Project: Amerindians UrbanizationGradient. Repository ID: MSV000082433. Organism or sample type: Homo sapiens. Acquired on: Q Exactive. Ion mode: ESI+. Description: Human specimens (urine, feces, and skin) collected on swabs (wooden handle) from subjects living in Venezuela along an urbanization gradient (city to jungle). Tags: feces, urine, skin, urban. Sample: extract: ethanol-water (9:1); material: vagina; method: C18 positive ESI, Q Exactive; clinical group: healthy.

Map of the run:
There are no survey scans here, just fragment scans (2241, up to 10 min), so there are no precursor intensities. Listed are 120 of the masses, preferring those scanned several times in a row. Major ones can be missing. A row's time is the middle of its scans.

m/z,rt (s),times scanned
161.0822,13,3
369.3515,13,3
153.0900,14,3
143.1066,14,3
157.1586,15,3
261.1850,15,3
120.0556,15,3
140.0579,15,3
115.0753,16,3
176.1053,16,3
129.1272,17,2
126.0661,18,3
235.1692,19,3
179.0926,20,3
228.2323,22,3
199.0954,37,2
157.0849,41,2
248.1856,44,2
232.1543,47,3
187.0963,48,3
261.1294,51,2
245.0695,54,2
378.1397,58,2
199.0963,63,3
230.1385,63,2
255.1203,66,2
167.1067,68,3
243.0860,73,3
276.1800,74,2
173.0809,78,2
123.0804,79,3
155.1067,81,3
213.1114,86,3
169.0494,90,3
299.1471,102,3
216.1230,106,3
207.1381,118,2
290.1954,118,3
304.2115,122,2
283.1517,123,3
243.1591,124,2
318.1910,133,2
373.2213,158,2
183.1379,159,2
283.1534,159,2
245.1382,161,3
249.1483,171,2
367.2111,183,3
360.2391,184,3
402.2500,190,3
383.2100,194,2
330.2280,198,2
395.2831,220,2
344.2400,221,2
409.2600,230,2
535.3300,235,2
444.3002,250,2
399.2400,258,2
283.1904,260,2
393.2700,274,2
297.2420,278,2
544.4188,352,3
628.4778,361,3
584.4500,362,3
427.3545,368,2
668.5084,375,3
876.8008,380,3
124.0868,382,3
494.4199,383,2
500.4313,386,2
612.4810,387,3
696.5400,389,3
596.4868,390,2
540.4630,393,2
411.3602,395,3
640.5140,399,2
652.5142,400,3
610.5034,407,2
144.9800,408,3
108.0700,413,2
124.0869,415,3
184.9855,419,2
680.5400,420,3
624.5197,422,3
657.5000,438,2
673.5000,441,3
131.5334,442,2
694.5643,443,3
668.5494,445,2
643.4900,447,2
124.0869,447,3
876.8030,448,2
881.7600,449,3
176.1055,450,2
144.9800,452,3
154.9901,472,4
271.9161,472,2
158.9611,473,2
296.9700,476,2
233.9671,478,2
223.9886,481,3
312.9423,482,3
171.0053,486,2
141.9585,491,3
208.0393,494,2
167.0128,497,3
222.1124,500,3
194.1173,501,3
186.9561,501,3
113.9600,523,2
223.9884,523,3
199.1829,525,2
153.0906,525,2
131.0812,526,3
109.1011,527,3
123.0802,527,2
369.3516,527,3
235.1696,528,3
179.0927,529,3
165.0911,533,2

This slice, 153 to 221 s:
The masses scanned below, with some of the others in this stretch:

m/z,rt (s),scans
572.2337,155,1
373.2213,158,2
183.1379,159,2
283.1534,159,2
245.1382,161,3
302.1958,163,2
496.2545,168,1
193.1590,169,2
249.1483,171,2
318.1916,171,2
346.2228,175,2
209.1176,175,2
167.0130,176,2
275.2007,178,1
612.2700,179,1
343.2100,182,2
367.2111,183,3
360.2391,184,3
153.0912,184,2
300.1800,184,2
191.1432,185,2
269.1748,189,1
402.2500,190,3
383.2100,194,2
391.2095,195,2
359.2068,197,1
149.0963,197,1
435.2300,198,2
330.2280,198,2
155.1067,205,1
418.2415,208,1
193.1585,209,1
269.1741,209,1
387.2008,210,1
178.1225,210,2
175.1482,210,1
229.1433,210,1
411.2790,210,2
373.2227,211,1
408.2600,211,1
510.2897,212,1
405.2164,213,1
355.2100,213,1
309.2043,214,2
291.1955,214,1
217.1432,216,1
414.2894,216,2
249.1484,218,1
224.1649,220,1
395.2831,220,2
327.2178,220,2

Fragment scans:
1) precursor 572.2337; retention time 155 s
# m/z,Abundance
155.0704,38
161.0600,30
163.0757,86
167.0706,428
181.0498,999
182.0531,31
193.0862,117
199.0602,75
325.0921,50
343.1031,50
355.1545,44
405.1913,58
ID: C26H38NO13+; most likely C26H34O13 as [M+NH4]+. No structure assigned.
Assigned peaks: m/z 163.0757 C10H11O2+; m/z 167.0706 C9H11O3+; m/z 181.0498 C9H9O4+; m/z 193.0862 C11H13O3+; m/z 199.0602 C9H11O5+; m/z 325.0921 C15H17O8+; m/z 343.1031 C15H19O9+; m/z 405.1913 C22H29O7+

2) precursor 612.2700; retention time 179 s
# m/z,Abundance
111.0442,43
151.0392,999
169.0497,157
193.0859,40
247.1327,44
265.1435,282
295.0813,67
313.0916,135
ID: Ranked ion formulas (unconfirmed): C35H38N3O7+, score 0.10.

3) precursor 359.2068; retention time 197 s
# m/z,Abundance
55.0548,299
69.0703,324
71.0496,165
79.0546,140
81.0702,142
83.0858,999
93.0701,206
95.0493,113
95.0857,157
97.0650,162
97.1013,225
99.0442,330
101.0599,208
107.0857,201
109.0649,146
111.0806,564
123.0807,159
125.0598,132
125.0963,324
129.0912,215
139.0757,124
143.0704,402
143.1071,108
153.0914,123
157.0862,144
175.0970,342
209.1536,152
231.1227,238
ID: Tentative composition C18H31O7+.
Assigned peaks: m/z 55.0548 C4H7+; m/z 69.0703 C5H9+; m/z 71.0496 C4H7O+; m/z 79.0546 C6H7+; m/z 81.0702 C6H9+; m/z 83.0858 C6H11+; m/z 93.0701 C7H9+; m/z 95.0493 C6H7O+; m/z 95.0857 C7H11+; m/z 97.0650 C6H9O+; m/z 97.1013 C7H13+; m/z 99.0442 C5H7O2+; m/z 101.0599 C5H9O2+; m/z 107.0857 C8H11+; m/z 109.0649 C7H9O+; m/z 111.0806 C7H11O+; m/z 125.0598 C7H9O2+; m/z 129.0912 C7H13O2+; m/z 139.0757 C8H11O2+; m/z 143.0704 C7H11O3+; m/z 143.1071 C8H15O2+; m/z 153.0914 C9H13O2+; m/z 157.0862 C8H13O3+; m/z 175.0970 C8H15O4+; m/z 209.1536 C13H21O2+; m/z 231.1227 C11H19O5+

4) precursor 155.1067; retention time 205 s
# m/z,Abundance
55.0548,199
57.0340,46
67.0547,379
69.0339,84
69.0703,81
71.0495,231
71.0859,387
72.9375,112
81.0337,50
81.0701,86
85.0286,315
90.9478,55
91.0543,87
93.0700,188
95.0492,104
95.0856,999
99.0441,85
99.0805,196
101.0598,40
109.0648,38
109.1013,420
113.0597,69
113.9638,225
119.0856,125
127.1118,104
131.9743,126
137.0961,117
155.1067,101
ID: Ion formula C9H15O2+; adduct and structure open.
Assigned peaks: m/z 55.0548 C4H7+; m/z 57.0340 C3H5O+ (C6H10O lost); m/z 67.0547 C5H7+ (C4H8O2 lost); m/z 69.0339 C4H5O+ (C5H10O lost); m/z 69.0703 C5H9+ (C4H6O2 lost); m/z 71.0495 C4H7O+ (C5H8O lost); m/z 71.0859 C5H11+ (C4H4O2 lost); m/z 81.0337 C5H5O+ (C4H10O lost); m/z 81.0701 C6H9+ (C3H6O2 lost); m/z 85.0286 C4H5O2+ (C5H10 lost); m/z 91.0543 C7H7+; m/z 93.0700 C7H9+ (C2H6O2 lost); m/z 95.0492 C6H7O+ (C3H8O lost); m/z 95.0856 C7H11+ (C2H4O2 lost); m/z 99.0441 C5H7O2+ (C4H8 lost); m/z 99.0805 C6H11O+ (C3H4O lost); m/z 101.0598 C5H9O2+ (C4H6 lost); m/z 109.1013 C8H13+ (CH2O2 lost); m/z 113.0597 C6H9O2+ (C3H6 lost); m/z 119.0856 C9H11+ (2 H2O lost); m/z 127.1118 C8H15O+ (CO lost); m/z 137.0961 C9H13O+ (H2O lost); m/z 155.1067 precursor

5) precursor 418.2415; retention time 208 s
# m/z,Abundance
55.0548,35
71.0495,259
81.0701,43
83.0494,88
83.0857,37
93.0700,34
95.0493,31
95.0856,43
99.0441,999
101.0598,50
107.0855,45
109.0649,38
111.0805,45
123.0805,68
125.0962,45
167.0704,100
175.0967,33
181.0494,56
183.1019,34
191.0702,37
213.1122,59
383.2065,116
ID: C20H36NO8+; most likely C20H32O8 as [M+NH4]+. No structure assigned.
Assigned peaks: m/z 71.0495 C4H7O+; m/z 81.0701 C6H9+; m/z 83.0494 C5H7O+; m/z 95.0856 C7H11+; m/z 99.0441 C5H7O2+; m/z 101.0598 C5H9O2+; m/z 107.0855 C8H11+; m/z 111.0805 C7H11O+; m/z 167.0704 C9H11O3+; m/z 181.0494 C9H9O4+; m/z 213.1122 C11H17O4+; m/z 383.2065 C20H31O7+ (H2O + NH3 lost)

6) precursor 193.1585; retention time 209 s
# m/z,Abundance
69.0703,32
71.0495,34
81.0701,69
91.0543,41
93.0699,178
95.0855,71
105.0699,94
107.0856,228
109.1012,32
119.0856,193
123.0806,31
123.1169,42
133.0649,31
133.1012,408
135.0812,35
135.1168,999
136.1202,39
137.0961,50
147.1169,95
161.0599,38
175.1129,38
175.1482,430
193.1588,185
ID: C13H21O+; most likely C13H20O as [M+H]+. No structure assigned.
Assigned peaks: m/z 81.0701 C6H9+; m/z 91.0543 C7H7+; m/z 93.0699 C7H9+; m/z 95.0855 C7H11+ (C6H10O lost); m/z 105.0699 C8H9+ (C5H12O lost); m/z 107.0856 C8H11+ (C5H10O lost); m/z 119.0856 C9H11+ (C4H10O lost); m/z 123.1169 C9H15+ (C4H6O lost); m/z 135.1168 C10H15+ (C3H6O lost); m/z 137.0961 C9H13O+ (C4H8 lost); m/z 147.1169 C11H15+ (C2H6O lost); m/z 175.1482 C13H19+ (H2O lost); m/z 193.1588 precursor
Structure candidates for C13H20O [M+H]+, most likely first: 10% Ionone, CC(=O)C=CC1C(C)=CCCC1(C)C; 5% 1-(3-methyl-6-prop-1-en-2-ylcyclohex-2-en-1-yl)propan-2-one, C=C(C)C1CCC(C)=CC1CC(C)=O; 4% pseudoionone, CC(=O)C=CC=C(C)CCC=C(C)C; 81% none of these

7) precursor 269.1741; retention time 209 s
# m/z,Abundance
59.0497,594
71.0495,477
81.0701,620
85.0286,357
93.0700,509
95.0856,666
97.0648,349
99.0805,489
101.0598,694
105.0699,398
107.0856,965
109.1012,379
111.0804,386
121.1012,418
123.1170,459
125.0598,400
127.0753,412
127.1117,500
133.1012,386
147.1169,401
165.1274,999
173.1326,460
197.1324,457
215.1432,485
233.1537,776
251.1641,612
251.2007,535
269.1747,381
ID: Ion formula C15H25O4+; adduct and structure open.
Assigned peaks: m/z 59.0497 C3H7O+; m/z 71.0495 C4H7O+; m/z 81.0701 C6H9+; m/z 85.0286 C4H5O2+; m/z 93.0700 C7H9+; m/z 95.0856 C7H11+; m/z 97.0648 C6H9O+; m/z 99.0805 C6H11O+; m/z 101.0598 C5H9O2+; m/z 105.0699 C8H9+; m/z 107.0856 C8H11+; m/z 109.1012 C8H13+; m/z 111.0804 C7H11O+; m/z 123.1170 C9H15+; m/z 125.0598 C7H9O2+; m/z 127.0753 C7H11O2+; m/z 127.1117 C8H15O+; m/z 147.1169 C11H15+; m/z 165.1274 C11H17O+; m/z 173.1326 C13H17+; m/z 197.1324 C15H17+; m/z 215.1432 C15H19O+ (3 H2O lost); m/z 233.1537 C15H21O2+ (2 H2O lost); m/z 251.1641 C15H23O3+ (H2O lost); m/z 269.1747 precursor

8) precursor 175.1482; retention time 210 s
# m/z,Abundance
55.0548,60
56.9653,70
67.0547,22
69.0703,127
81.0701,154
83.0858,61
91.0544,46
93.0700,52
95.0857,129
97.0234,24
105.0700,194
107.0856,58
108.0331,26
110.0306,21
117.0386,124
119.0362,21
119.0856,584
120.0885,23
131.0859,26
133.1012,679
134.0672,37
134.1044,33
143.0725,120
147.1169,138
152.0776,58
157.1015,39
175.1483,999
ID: Comes out with scan 6, and the two masses fit one molecule, C13H20O, as [M+H]+ there and [M+H-H2O]+ here. The ion is then C13H19+.
Assigned peaks: m/z 55.0548 C4H7+; m/z 69.0703 C5H9+; m/z 81.0701 C6H9+ (C7H10 lost); m/z 83.0858 C6H11+ (C7H8 lost); m/z 91.0544 C7H7+ (C6H12 lost); m/z 93.0700 C7H9+ (C6H10 lost); m/z 95.0857 C7H11+ (C6H8 lost); m/z 105.0700 C8H9+ (C5H10 lost); m/z 107.0856 C8H11+ (C5H8 lost); m/z 119.0856 C9H11+ (C4H8 lost); m/z 147.1169 C11H15+ (C2H4 lost); m/z 175.1483 precursor

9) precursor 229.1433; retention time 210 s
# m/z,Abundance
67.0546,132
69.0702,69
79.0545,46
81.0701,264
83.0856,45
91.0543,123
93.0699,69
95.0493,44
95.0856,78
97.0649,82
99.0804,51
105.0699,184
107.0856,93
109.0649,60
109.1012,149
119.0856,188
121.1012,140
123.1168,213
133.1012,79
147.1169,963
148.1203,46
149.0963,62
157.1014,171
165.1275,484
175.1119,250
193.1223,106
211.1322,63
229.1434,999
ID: FA 12:2;O2, C12H20O4, [M+H]+ (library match). Only the carbons, unsaturation and extra oxygens of the chain are known. Class: fatty acid.
Assigned peaks: m/z 67.0546 C5H7+; m/z 69.0702 C5H9+; m/z 79.0545 C6H7+; m/z 81.0701 C6H9+; m/z 83.0856 C6H11+; m/z 91.0543 C7H7+; m/z 93.0699 C7H9+; m/z 95.0493 C6H7O+; m/z 95.0856 C7H11+; m/z 97.0649 C6H9O+; m/z 99.0804 C6H11O+; m/z 105.0699 C8H9+; m/z 107.0856 C8H11+; m/z 109.0649 C7H9O+; m/z 109.1012 C8H13+; m/z 119.0856 C9H11+; m/z 123.1168 C9H15+; m/z 147.1169 C11H15+; m/z 157.1014 C12H13+; m/z 165.1275 C11H17O+ (CH2O2 + H2O lost); m/z 175.1119 C12H15O+ (3 H2O lost); m/z 193.1223 C12H17O2+ (2 H2O lost); m/z 229.1434 precursor

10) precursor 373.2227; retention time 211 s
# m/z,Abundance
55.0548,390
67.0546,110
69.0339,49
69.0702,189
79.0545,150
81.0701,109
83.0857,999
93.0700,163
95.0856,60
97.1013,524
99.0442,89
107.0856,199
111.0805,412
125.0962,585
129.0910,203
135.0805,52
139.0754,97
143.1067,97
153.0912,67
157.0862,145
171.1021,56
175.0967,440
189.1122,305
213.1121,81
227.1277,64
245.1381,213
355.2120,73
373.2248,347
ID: Tentative composition C19H33O7+.
Assigned peaks: m/z 55.0548 C4H7+; m/z 67.0546 C5H7+; m/z 69.0339 C4H5O+; m/z 69.0702 C5H9+; m/z 79.0545 C6H7+; m/z 81.0701 C6H9+; m/z 83.0857 C6H11+; m/z 93.0700 C7H9+; m/z 95.0856 C7H11+; m/z 97.1013 C7H13+; m/z 99.0442 C5H7O2+; m/z 107.0856 C8H11+; m/z 111.0805 C7H11O+; m/z 129.0910 C7H13O2+; m/z 139.0754 C8H11O2+; m/z 143.1067 C8H15O2+; m/z 153.0912 C9H13O2+; m/z 157.0862 C8H13O3+; m/z 171.1021 C9H15O3+; m/z 175.0967 C8H15O4+; m/z 189.1122 C9H17O4+; m/z 213.1121 C11H17O4+; m/z 227.1277 C12H19O4+; m/z 245.1381 C12H21O5+; m/z 355.2120 C19H31O6+ (H2O lost); m/z 373.2248 precursor

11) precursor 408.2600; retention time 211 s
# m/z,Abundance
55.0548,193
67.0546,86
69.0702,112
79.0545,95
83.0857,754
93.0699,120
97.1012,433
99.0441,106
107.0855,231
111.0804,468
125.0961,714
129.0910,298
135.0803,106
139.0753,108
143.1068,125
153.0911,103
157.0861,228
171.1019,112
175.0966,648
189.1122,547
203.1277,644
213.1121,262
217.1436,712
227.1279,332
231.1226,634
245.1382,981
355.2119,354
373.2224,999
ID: C19H38NO8+; most likely C19H34O8 as [M+NH4]+. No structure assigned.
Assigned peaks: m/z 55.0548 C4H7+; m/z 67.0546 C5H7+; m/z 69.0702 C5H9+; m/z 79.0545 C6H7+; m/z 83.0857 C6H11+; m/z 93.0699 C7H9+; m/z 97.1012 C7H13+; m/z 99.0441 C5H7O2+; m/z 107.0855 C8H11+; m/z 111.0804 C7H11O+; m/z 129.0910 C7H13O2+; m/z 139.0753 C8H11O2+; m/z 143.1068 C8H15O2+; m/z 153.0911 C9H13O2+; m/z 157.0861 C8H13O3+; m/z 171.1019 C9H15O3+; m/z 175.0966 C8H15O4+; m/z 189.1122 C9H17O4+; m/z 203.1277 C10H19O4+; m/z 213.1121 C11H17O4+; m/z 217.1436 C11H21O4+; m/z 231.1226 C11H19O5+; m/z 245.1382 C12H21O5+; m/z 355.2119 C19H31O6+ (2 H2O + NH3 lost); m/z 373.2224 C19H33O7+ (H2O + NH3 lost)

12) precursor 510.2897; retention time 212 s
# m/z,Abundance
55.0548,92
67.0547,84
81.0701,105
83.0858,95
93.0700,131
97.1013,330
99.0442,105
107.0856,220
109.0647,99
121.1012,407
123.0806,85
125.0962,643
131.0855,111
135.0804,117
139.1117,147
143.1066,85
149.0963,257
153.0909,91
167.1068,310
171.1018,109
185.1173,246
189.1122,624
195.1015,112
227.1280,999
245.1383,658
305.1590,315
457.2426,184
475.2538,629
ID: C23H44NO11+; most likely C23H40O11 as [M+NH4]+. No structure assigned.
Assigned peaks: m/z 55.0548 C4H7+; m/z 67.0547 C5H7+; m/z 81.0701 C6H9+; m/z 83.0858 C6H11+; m/z 93.0700 C7H9+; m/z 97.1013 C7H13+; m/z 99.0442 C5H7O2+; m/z 107.0856 C8H11+; m/z 109.0647 C7H9O+; m/z 131.0855 C10H11+; m/z 139.1117 C9H15O+; m/z 143.1066 C8H15O2+; m/z 153.0909 C9H13O2+; m/z 167.1068 C10H15O2+; m/z 171.1018 C9H15O3+; m/z 185.1173 C10H17O3+; m/z 189.1122 C9H17O4+; m/z 195.1015 C11H15O3+; m/z 227.1280 C12H19O4+; m/z 245.1383 C12H21O5+; m/z 305.1590 C14H25O7+; m/z 457.2426 C23H37O9+ (2 H2O + NH3 lost); m/z 475.2538 C23H39O10+ (H2O + NH3 lost)

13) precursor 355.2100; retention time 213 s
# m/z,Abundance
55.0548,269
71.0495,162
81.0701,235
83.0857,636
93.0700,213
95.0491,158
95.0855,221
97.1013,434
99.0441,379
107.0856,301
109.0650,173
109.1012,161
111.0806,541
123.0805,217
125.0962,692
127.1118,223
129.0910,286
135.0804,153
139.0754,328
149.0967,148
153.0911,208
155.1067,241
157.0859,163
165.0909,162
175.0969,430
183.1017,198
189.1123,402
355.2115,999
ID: Tentative composition C19H31O6+.
Assigned peaks: m/z 55.0548 C4H7+; m/z 71.0495 C4H7O+; m/z 81.0701 C6H9+; m/z 83.0857 C6H11+; m/z 93.0700 C7H9+; m/z 95.0491 C6H7O+; m/z 95.0855 C7H11+; m/z 97.1013 C7H13+; m/z 99.0441 C5H7O2+; m/z 107.0856 C8H11+; m/z 109.0650 C7H9O+; m/z 109.1012 C8H13+; m/z 111.0806 C7H11O+; m/z 127.1118 C8H15O+; m/z 129.0910 C7H13O2+; m/z 139.0754 C8H11O2+; m/z 153.0911 C9H13O2+; m/z 155.1067 C9H15O2+; m/z 157.0859 C8H13O3+; m/z 165.0909 C10H13O2+; m/z 175.0969 C8H15O4+; m/z 183.1017 C10H15O3+; m/z 189.1123 C9H17O4+; m/z 355.2115 precursor

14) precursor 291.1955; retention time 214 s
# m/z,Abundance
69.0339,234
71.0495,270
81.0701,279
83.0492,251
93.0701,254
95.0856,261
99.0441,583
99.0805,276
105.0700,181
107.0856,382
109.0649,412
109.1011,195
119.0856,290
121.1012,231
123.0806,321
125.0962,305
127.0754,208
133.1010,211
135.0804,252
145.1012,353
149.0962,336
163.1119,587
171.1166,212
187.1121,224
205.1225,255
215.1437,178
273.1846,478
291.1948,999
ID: Ion formula C18H27O3+; adduct and structure open.
Assigned peaks: m/z 69.0339 C4H5O+; m/z 71.0495 C4H7O+; m/z 81.0701 C6H9+; m/z 83.0492 C5H7O+; m/z 93.0701 C7H9+; m/z 95.0856 C7H11+; m/z 99.0441 C5H7O2+; m/z 99.0805 C6H11O+; m/z 105.0700 C8H9+; m/z 107.0856 C8H11+; m/z 109.0649 C7H9O+; m/z 109.1011 C8H13+; m/z 119.0856 C9H11+; m/z 127.0754 C7H11O2+; m/z 145.1012 C11H13+; m/z 163.1119 C11H15O+; m/z 171.1166 C13H15+; m/z 187.1121 C13H15O+; m/z 205.1225 C13H17O2+ (C5H10O lost); m/z 215.1437 C15H19O+ (C3H8O2 lost); m/z 273.1846 C18H25O2+ (H2O lost); m/z 291.1948 precursor

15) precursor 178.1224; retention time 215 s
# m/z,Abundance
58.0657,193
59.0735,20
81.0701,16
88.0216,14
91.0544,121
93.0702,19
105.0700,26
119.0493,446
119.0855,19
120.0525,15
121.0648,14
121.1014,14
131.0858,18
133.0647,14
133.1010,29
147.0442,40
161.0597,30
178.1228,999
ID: Ion formula C11H16NO+; adduct and structure open.
Assigned peaks: m/z 58.0657 C3H8N+; m/z 91.0544 C7H7+ (C4H9NO lost); m/z 93.0702 C7H9+ (C4H7NO lost); m/z 105.0700 C8H9+ (C3H7NO lost); m/z 119.0493 C8H7O+ (C3H9N lost); m/z 119.0855 C9H11+ (C2H5NO lost); m/z 131.0858 C10H11+ (CH5NO lost); m/z 178.1228 precursor
Structure candidates for C11H16NO [M]+, most likely first: 16% (2-formylphenyl)methyl-trimethylazanium, C[N+](C)(C)Cc1ccccc1C=O; 9% trimethyl(phenacyl)azanium, C[N+](C)(C)CC(=O)c1ccccc1; 6% (3-formylphenyl)methyl-trimethylazanium, C[N+](C)(C)Cc1cccc(C=O)c1; 69% none of these

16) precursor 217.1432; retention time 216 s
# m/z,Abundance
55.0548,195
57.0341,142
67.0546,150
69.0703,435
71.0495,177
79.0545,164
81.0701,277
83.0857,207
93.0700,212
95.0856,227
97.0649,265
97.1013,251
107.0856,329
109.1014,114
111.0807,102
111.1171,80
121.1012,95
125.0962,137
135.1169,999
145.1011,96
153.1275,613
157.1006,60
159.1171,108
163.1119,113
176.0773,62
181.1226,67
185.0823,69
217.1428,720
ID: Ion formula C11H21O4+; adduct and structure open.
Assigned peaks: m/z 55.0548 C4H7+; m/z 57.0341 C3H5O+; m/z 67.0546 C5H7+; m/z 69.0703 C5H9+; m/z 71.0495 C4H7O+; m/z 79.0545 C6H7+; m/z 81.0701 C6H9+; m/z 83.0857 C6H11+; m/z 93.0700 C7H9+; m/z 95.0856 C7H11+; m/z 97.0649 C6H9O+; m/z 97.1013 C7H13+; m/z 107.0856 C8H11+; m/z 109.1014 C8H13+; m/z 111.0807 C7H11O+; m/z 111.1171 C8H15+; m/z 135.1169 C10H15+; m/z 145.1011 C11H13+; m/z 153.1275 C10H17O+ (CH2O2 + H2O lost); m/z 163.1119 C11H15O+ (3 H2O lost); m/z 181.1226 C11H17O2+ (2 H2O lost); m/z 217.1428 precursor

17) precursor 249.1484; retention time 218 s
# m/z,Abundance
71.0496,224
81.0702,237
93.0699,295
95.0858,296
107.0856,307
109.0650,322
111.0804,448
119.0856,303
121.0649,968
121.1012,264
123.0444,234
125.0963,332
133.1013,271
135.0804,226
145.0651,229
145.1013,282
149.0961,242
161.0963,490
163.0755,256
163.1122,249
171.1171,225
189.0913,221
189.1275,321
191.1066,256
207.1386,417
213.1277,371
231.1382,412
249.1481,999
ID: Ion formula C15H21O3+; adduct and structure open.
Assigned peaks: m/z 71.0496 C4H7O+; m/z 81.0702 C6H9+; m/z 93.0699 C7H9+; m/z 95.0858 C7H11+; m/z 107.0856 C8H11+; m/z 109.0650 C7H9O+; m/z 111.0804 C7H11O+; m/z 119.0856 C9H11+; m/z 121.0649 C8H9O+; m/z 123.0444 C7H7O2+; m/z 145.0651 C10H9O+; m/z 145.1013 C11H13+; m/z 161.0963 C11H13O+ (C4H8O2 lost); m/z 163.0755 C10H11O2+ (C5H10O lost); m/z 163.1122 C11H15O+ (C4H6O2 lost); m/z 171.1171 C13H15+ (C2H6O3 lost); m/z 189.0913 C12H13O2+ (C3H8O lost); m/z 189.1275 C13H17O+ (C2H4O2 lost); m/z 191.1066 C12H15O2+ (C3H6O lost); m/z 207.1386 C13H19O2+ (C2H2O lost); m/z 213.1277 C15H17O+ (2 H2O lost); m/z 231.1382 C15H19O2+ (H2O lost); m/z 249.1481 precursor

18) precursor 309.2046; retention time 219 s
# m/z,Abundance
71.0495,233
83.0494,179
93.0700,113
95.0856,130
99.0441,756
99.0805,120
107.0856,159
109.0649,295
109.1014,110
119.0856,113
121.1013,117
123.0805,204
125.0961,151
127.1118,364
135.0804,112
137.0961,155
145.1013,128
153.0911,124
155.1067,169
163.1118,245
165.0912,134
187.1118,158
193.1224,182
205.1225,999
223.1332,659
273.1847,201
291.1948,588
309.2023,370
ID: Ion formula C18H29O4+; adduct and structure open.
Assigned peaks: m/z 71.0495 C4H7O+; m/z 83.0494 C5H7O+; m/z 93.0700 C7H9+; m/z 95.0856 C7H11+; m/z 99.0441 C5H7O2+; m/z 99.0805 C6H11O+; m/z 107.0856 C8H11+; m/z 109.0649 C7H9O+; m/z 109.1014 C8H13+; m/z 119.0856 C9H11+; m/z 127.1118 C8H15O+; m/z 137.0961 C9H13O+; m/z 145.1013 C11H13+; m/z 153.0911 C9H13O2+; m/z 155.1067 C9H15O2+; m/z 163.1118 C11H15O+; m/z 165.0912 C10H13O2+; m/z 193.1224 C12H17O2+; m/z 205.1225 C13H17O2+; m/z 223.1332 C13H19O3+ (C5H10O lost); m/z 273.1847 C18H25O2+ (2 H2O lost); m/z 291.1948 C18H27O3+ (H2O lost)

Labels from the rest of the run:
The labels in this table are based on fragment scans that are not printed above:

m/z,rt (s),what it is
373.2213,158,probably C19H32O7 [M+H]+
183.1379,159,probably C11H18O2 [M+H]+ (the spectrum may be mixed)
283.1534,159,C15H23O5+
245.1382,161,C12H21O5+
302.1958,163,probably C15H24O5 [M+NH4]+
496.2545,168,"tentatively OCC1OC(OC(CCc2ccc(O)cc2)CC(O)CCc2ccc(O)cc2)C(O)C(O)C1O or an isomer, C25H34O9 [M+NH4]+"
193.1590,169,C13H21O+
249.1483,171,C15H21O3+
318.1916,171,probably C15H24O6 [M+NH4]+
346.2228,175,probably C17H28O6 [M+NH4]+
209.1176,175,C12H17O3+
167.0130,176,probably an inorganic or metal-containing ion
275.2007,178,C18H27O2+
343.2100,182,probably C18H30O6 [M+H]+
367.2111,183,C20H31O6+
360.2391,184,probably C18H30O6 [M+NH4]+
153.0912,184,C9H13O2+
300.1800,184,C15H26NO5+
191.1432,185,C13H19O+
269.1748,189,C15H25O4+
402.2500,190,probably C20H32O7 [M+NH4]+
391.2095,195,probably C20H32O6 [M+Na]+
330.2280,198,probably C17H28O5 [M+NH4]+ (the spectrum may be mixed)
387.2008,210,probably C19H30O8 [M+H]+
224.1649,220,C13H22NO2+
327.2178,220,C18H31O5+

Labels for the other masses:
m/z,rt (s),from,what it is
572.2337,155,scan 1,probably C26H34O13 [M+NH4]+
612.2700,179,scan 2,no label
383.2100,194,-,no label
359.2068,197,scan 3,tentatively C18H31O7+
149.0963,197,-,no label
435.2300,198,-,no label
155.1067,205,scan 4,C9H15O2+
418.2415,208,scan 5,probably C20H32O8 [M+NH4]+
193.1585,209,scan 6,probably C13H20O [M+H]+
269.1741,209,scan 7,C15H25O4+
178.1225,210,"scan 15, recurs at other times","C11H16NO+ (perhaps background, or a peak's tail)"
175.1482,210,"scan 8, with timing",probably [M+H-H2O]+ of the molecule that gives 193.1585 (C13H20O)
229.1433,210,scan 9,"putatively FA 12:2;O2, C12H20O4 [M+H]+"
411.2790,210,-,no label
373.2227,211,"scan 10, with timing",probably [M+H-H2O]+ of the molecule that gives 408.2600 (C19H34O8)
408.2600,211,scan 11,probably C19H34O8 [M+NH4]+
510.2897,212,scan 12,probably C23H40O11 [M+NH4]+
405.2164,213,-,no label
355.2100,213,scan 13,tentatively C19H31O6+
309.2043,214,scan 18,C18H29O4+
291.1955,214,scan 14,C18H27O3+
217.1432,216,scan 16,C11H21O4+
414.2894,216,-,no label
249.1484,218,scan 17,C15H21O3+
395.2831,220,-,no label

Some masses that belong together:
- At 209 s, 2 masses probably come from one molecule, C13H20O: 193.1585 [M+H]+ and 175.1482 [M+H-H2O]+.
- At 211 s, 2 masses probably come from one molecule, C19H34O8: 408.2600 [M+NH4]+ and 373.2227 [M+H-H2O]+.